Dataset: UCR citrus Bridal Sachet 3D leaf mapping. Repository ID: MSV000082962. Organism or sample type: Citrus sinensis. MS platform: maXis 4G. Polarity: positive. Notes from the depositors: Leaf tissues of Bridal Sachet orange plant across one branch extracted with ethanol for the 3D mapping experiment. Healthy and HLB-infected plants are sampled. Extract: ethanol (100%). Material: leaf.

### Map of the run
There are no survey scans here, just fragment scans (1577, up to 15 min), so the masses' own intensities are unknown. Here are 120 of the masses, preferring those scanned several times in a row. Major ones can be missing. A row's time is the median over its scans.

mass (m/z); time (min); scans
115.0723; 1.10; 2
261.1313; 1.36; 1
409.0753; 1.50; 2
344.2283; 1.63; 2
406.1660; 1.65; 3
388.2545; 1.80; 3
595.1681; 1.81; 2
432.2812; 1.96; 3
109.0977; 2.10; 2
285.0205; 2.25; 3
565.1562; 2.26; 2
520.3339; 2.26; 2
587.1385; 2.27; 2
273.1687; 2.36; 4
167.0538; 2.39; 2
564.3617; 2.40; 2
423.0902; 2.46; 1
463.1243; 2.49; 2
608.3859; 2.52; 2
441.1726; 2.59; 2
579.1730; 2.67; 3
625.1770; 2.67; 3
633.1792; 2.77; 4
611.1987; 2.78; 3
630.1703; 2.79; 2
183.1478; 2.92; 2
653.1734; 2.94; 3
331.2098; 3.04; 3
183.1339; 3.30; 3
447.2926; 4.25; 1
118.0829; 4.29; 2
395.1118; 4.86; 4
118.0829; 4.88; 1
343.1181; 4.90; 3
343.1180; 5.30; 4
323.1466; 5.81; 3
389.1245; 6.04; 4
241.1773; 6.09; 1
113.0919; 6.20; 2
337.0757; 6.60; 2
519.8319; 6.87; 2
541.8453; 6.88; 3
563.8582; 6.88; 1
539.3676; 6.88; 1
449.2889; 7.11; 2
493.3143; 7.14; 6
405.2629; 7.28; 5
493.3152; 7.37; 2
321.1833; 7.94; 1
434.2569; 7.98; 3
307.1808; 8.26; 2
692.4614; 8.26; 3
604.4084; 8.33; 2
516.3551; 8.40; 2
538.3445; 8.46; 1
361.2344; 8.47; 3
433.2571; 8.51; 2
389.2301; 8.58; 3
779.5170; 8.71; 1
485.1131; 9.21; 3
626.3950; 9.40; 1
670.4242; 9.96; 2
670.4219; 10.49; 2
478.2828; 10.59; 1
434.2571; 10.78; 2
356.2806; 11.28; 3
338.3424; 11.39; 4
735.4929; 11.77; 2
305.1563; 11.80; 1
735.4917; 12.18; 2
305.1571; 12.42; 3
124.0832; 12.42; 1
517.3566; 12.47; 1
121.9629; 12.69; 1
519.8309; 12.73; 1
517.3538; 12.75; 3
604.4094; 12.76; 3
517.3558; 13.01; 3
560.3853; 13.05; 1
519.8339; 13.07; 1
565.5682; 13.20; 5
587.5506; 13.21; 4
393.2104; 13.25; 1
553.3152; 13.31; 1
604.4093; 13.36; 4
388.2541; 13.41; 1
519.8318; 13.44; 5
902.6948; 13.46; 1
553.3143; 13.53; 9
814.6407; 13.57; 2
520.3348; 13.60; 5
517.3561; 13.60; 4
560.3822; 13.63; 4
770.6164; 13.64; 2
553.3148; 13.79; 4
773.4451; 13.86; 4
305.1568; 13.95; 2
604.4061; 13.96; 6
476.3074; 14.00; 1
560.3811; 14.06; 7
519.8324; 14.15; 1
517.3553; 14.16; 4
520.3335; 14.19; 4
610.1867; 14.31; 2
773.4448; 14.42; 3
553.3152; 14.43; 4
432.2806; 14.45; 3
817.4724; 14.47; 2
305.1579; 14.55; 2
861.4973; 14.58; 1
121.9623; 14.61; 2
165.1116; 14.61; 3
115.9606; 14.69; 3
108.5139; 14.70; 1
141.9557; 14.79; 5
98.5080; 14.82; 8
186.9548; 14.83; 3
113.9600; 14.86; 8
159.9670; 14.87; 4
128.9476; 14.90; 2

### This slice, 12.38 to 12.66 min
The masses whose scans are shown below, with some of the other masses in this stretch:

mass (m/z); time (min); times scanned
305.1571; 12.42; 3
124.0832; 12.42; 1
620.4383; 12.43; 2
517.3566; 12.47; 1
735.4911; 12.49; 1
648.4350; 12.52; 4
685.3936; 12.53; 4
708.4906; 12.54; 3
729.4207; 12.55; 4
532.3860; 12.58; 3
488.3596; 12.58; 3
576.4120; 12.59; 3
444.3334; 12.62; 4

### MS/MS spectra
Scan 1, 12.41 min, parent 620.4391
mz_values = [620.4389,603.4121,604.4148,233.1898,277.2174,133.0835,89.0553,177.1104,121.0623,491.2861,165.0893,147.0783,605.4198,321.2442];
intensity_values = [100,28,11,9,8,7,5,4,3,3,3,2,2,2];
Tentatively Igepal CA, CC(C)(C)CC(C)(C)c1ccc(OCCOCCOCCOCCOCCOCCOCCOCCOCCO)cc1 (C32H58O10, [M+NH4]+).
Structure candidates for C32H58O10 [M+NH4]+, most likely first:
- Igepal CA, CC(C)(C)CC(C)(C)c1ccc(OCCOCCOCCOCCOCCOCCOCCOCCOCCO)cc1 (60%)
- CCCCCCCCc1ccc(OCCOCCOCCOCCOCCOCCOCCOCCOCCO)cc1 (13%)
- none of these (27%)
Peak formulas, by exact mass:
- 165.0893 = C10H13O2+
- 277.2174 = C18H29O2+
- 491.2861 = C24H43O10+
- 603.4121 = C32H59O10+
- 620.4389 = C32H62NO10+ (precursor)

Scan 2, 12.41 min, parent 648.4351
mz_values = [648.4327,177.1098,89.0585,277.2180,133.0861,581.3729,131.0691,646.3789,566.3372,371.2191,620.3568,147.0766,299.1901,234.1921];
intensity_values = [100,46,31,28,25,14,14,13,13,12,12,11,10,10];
Ion formula probably C34H63O11+. What was isolated is the M+1 isotope of that ion.

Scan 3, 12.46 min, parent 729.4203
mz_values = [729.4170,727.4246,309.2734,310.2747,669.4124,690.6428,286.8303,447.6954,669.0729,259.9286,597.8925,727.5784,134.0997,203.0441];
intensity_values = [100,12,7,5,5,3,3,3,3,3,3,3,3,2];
Composition C36H66KO12+; not identified further. This ion alone may not settle the call.

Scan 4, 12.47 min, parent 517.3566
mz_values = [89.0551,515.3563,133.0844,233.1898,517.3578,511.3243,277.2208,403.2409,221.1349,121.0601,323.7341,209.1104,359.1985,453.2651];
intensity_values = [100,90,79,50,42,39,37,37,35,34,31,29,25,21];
Ion formula probably C31H49O6+. This scan alone may not settle the call. Much of the strong signal is not assigned to this ion.

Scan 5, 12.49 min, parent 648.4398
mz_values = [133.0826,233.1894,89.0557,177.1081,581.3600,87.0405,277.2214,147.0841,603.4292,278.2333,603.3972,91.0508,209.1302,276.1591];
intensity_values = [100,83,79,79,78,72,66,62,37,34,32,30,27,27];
Ion formula probably C34H63O11+. What was isolated is the M+1 isotope of that ion.

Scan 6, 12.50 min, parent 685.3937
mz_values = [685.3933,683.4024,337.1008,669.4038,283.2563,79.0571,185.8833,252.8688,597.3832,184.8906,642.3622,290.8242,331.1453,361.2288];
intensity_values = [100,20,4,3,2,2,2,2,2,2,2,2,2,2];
Ion formula probably C34H62KO11+. This ion alone may not settle the call.

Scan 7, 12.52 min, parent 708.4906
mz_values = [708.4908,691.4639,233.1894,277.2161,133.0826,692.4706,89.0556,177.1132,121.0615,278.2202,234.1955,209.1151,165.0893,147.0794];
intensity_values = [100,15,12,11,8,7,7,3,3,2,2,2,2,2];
Tentatively Octoxynol-11, CC(C)(C)CC(C)(C)c1ccc(OCCOCCOCCOCCOCCOCCOCCOCCOCCOCCOCCO)cc1 (C36H66O12, [M+NH4]+).
Structure candidates for C36H66O12 [M+NH4]+, most likely first:
- Octoxynol-11, CC(C)(C)CC(C)(C)c1ccc(OCCOCCOCCOCCOCCOCCOCCOCCOCCOCCOCCO)cc1 (51%)
- CCCCCCCCc1ccc(OCCOCCOCCOCCOCCOCCOCCOCCOCCOCCOCCO)cc1 (11%)
- none of these (38%)
Peak formulas, by exact mass:
- 147.0794 = C10H11O+
- 165.0893 = C10H13O2+
- 209.1151 = C12H17O3+
- 277.2161 = C18H29O2+
- 691.4639 = C36H67O12+
- 708.4908 = C36H70NO12+ (precursor)

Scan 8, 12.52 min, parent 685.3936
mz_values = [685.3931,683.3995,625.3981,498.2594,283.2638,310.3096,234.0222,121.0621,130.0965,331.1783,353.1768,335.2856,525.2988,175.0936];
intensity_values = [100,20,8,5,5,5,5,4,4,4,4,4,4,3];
Ion formula probably C34H62KO11+. This ion alone may not settle the call.

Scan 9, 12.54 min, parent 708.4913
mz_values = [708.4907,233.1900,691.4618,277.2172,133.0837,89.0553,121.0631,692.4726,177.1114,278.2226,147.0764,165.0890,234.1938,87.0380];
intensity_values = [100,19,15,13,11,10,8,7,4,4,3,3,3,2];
Tentatively Octoxynol-11, CC(C)(C)CC(C)(C)c1ccc(OCCOCCOCCOCCOCCOCCOCCOCCOCCOCCOCCO)cc1 (C36H66O12, [M+NH4]+).
Structure candidates for C36H66O12 [M+NH4]+, most likely first:
- Octoxynol-11, CC(C)(C)CC(C)(C)c1ccc(OCCOCCOCCOCCOCCOCCOCCOCCOCCOCCOCCO)cc1 (51%)
- CCCCCCCCc1ccc(OCCOCCOCCOCCOCCOCCOCCOCCOCCOCCOCCO)cc1 (11%)
- none of these (38%)
Peak formulas, by exact mass:
- 165.0890 = C10H13O2+
- 277.2172 = C18H29O2+
- 691.4618 = C36H67O12+
- 708.4907 = C36H70NO12+ (precursor)

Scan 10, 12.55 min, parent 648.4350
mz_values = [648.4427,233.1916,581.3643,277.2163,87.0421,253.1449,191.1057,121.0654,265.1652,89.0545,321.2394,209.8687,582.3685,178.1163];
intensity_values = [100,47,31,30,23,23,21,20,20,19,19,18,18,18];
Ion formula probably C34H63O11+. What was isolated is the M+1 isotope of that ion.

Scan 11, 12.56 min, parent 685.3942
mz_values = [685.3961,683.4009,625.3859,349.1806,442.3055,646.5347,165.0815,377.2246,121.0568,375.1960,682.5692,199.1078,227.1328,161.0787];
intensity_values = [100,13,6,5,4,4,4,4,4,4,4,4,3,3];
Ion formula probably C34H62KO11+. This ion alone may not settle the call.

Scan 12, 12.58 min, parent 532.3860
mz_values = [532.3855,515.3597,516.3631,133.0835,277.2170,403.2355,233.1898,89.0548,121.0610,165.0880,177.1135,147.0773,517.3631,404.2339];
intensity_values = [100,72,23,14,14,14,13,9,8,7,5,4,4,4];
Likely CC(C)(C)CC(C)(C)c1ccc(OCCOCCOCCOCCOCCOCCOCCO)cc1 (C28H50O8, [M+NH4]+). Class: Benzene and substituted derivatives.
Structure candidates for C28H50O8 [M+NH4]+, most likely first:
- CC(C)(C)CC(C)(C)c1ccc(OCCOCCOCCOCCOCCOCCOCCO)cc1 (76%)
- CCCCCC(C)(C)c1ccc(OCCOCCOCCOCCOCCOCCOCCO)cc1 (4%)
- none of these (20%)
Peak formulas, by exact mass:
- 277.2170 = C18H29O2+ from *CCOCCOc1ccc(C(C)(C)CC(C)(C)C)cc1
- 515.3597 = C28H51O8+
- 532.3855 = C28H54NO8+ (precursor)

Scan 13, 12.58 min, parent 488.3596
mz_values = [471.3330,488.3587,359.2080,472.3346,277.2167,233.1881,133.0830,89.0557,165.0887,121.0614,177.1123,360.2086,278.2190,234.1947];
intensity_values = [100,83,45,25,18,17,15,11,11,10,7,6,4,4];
Likely CC(C)(C)CC(C)(C)c1ccc(OCCOCCOCCOCCOCCOCCO)cc1 (C26H46O7, [M+NH4]+).
Structure candidates for C26H46O7 [M+NH4]+, most likely first:
- CC(C)(C)CC(C)(C)c1ccc(OCCOCCOCCOCCOCCOCCO)cc1 (77%)
- none of these (23%)
Peak formulas, by exact mass:
- 359.2080 = C18H31O7+ from *c1ccc(OCCOCCOCCOCCOCCOCCO)cc1
- 471.3330 = C26H47O7+
- 488.3587 = C26H50NO7+ (precursor)

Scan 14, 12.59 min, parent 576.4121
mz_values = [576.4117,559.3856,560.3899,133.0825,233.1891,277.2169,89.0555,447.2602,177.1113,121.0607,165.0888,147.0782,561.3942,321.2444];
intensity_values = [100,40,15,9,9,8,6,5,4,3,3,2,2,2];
Likely Anapoe-X-114, CC(C)(C)CC(C)(C)c1ccc(OCCOCCOCCOCCOCCOCCOCCOCCO)cc1 (C30H54O9, [M+NH4]+).
Structure candidates for C30H54O9 [M+NH4]+, most likely first:
- Anapoe-X-114, CC(C)(C)CC(C)(C)c1ccc(OCCOCCOCCOCCOCCOCCOCCOCCO)cc1 (75%)
- CCCCCCCCc1ccc(OCCOCCOCCOCCOCCOCCOCCOCCO)cc1 (4%)
- none of these (21%)
Peak formulas, by exact mass:
- 165.0888 = C10H13O2+
- 277.2169 = C18H29O2+ from *CCOCCOc1ccc(C(C)(C)CC(C)(C)C)cc1
- 447.2602 = C22H39O9+ from *c1ccc(OCCOCCOCCOCCOCCOCCOCCOCCO)cc1
- 559.3856 = C30H55O9+
- 576.4117 = C30H58NO9+ (precursor)

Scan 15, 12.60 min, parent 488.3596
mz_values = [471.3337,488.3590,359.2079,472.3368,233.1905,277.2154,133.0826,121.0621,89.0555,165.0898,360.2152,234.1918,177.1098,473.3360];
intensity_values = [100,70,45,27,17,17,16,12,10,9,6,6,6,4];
Likely CC(C)(C)CC(C)(C)c1ccc(OCCOCCOCCOCCOCCOCCO)cc1 (C26H46O7, [M+NH4]+).
Structure candidates for C26H46O7 [M+NH4]+, most likely first:
- CC(C)(C)CC(C)(C)c1ccc(OCCOCCOCCOCCOCCOCCO)cc1 (76%)
- none of these (24%)
Peak formulas, by exact mass:
- 165.0898 = C10H13O2+
- 359.2079 = C18H31O7+ from *c1ccc(OCCOCCOCCOCCOCCOCCO)cc1
- 471.3337 = C26H47O7+
- 488.3590 = C26H50NO7+ (precursor)

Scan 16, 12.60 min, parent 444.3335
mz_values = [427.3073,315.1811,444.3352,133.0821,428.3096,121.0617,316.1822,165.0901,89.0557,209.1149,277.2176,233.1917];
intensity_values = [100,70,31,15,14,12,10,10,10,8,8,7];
Likely CC(C)(C)CC(C)(C)c1ccc(OCCOCCOCCOCCOCCO)cc1 (C24H42O6, [M+NH4]+).
Structure candidates for C24H42O6 [M+NH4]+, most likely first:
- CC(C)(C)CC(C)(C)c1ccc(OCCOCCOCCOCCOCCO)cc1 (74%)
- CCCCCC(C)(C)c1ccc(OCCOCCOCCOCCOCCO)cc1 (5%)
- none of these (21%)
Peak formulas, by exact mass:
- 165.0901 = C10H13O2+
- 209.1149 = C12H17O3+
- 315.1811 = C16H27O6+ from *c1ccc(OCCOCCOCCOCCOCCO)cc1
- 427.3073 = C24H43O6+
- 444.3352 = C24H46NO6+ (precursor)

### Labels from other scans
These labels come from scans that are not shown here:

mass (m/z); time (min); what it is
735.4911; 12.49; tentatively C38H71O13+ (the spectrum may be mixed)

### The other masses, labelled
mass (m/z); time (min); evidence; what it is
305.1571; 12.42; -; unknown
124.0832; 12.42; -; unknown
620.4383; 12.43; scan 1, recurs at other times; tentatively Igepal CA, C32H58O10 [M+NH4]+, usually a lab contaminant (perhaps background, or a peak's tail)
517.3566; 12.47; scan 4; tentatively C31H49O6+ (the spectrum may be mixed)
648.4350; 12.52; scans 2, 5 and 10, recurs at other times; perhaps an isotope peak of C34H63O11+ (perhaps background, or a peak's tail)
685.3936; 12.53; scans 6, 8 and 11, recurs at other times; tentatively C34H62KO11+ (perhaps background, or a peak's tail)
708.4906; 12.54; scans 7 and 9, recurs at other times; tentatively Octoxynol-11, C36H66O12 [M+NH4]+, usually a lab contaminant (perhaps background, or a peak's tail)
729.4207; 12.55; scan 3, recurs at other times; probably C36H66KO12+ (perhaps background, or a peak's tail)
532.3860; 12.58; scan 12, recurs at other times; likely CC(C)(C)CC(C)(C)c1ccc(OCCOCCOCCOCCOCCOCCOCCO)cc1, C28H50O8 [M+NH4]+, usually a lab contaminant (perhaps background, or a peak's tail)
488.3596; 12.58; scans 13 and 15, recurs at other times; likely CC(C)(C)CC(C)(C)c1ccc(OCCOCCOCCOCCOCCOCCO)cc1, C26H46O7 [M+NH4]+, usually a lab contaminant (perhaps background, or a peak's tail)
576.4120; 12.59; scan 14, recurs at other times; likely Anapoe-X-114, C30H54O9 [M+NH4]+, usually a lab contaminant (perhaps background, or a peak's tail)
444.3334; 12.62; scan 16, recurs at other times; likely CC(C)(C)CC(C)(C)c1ccc(OCCOCCOCCOCCOCCO)cc1, C24H42O6 [M+NH4]+, usually a lab contaminant (perhaps background, or a peak's tail)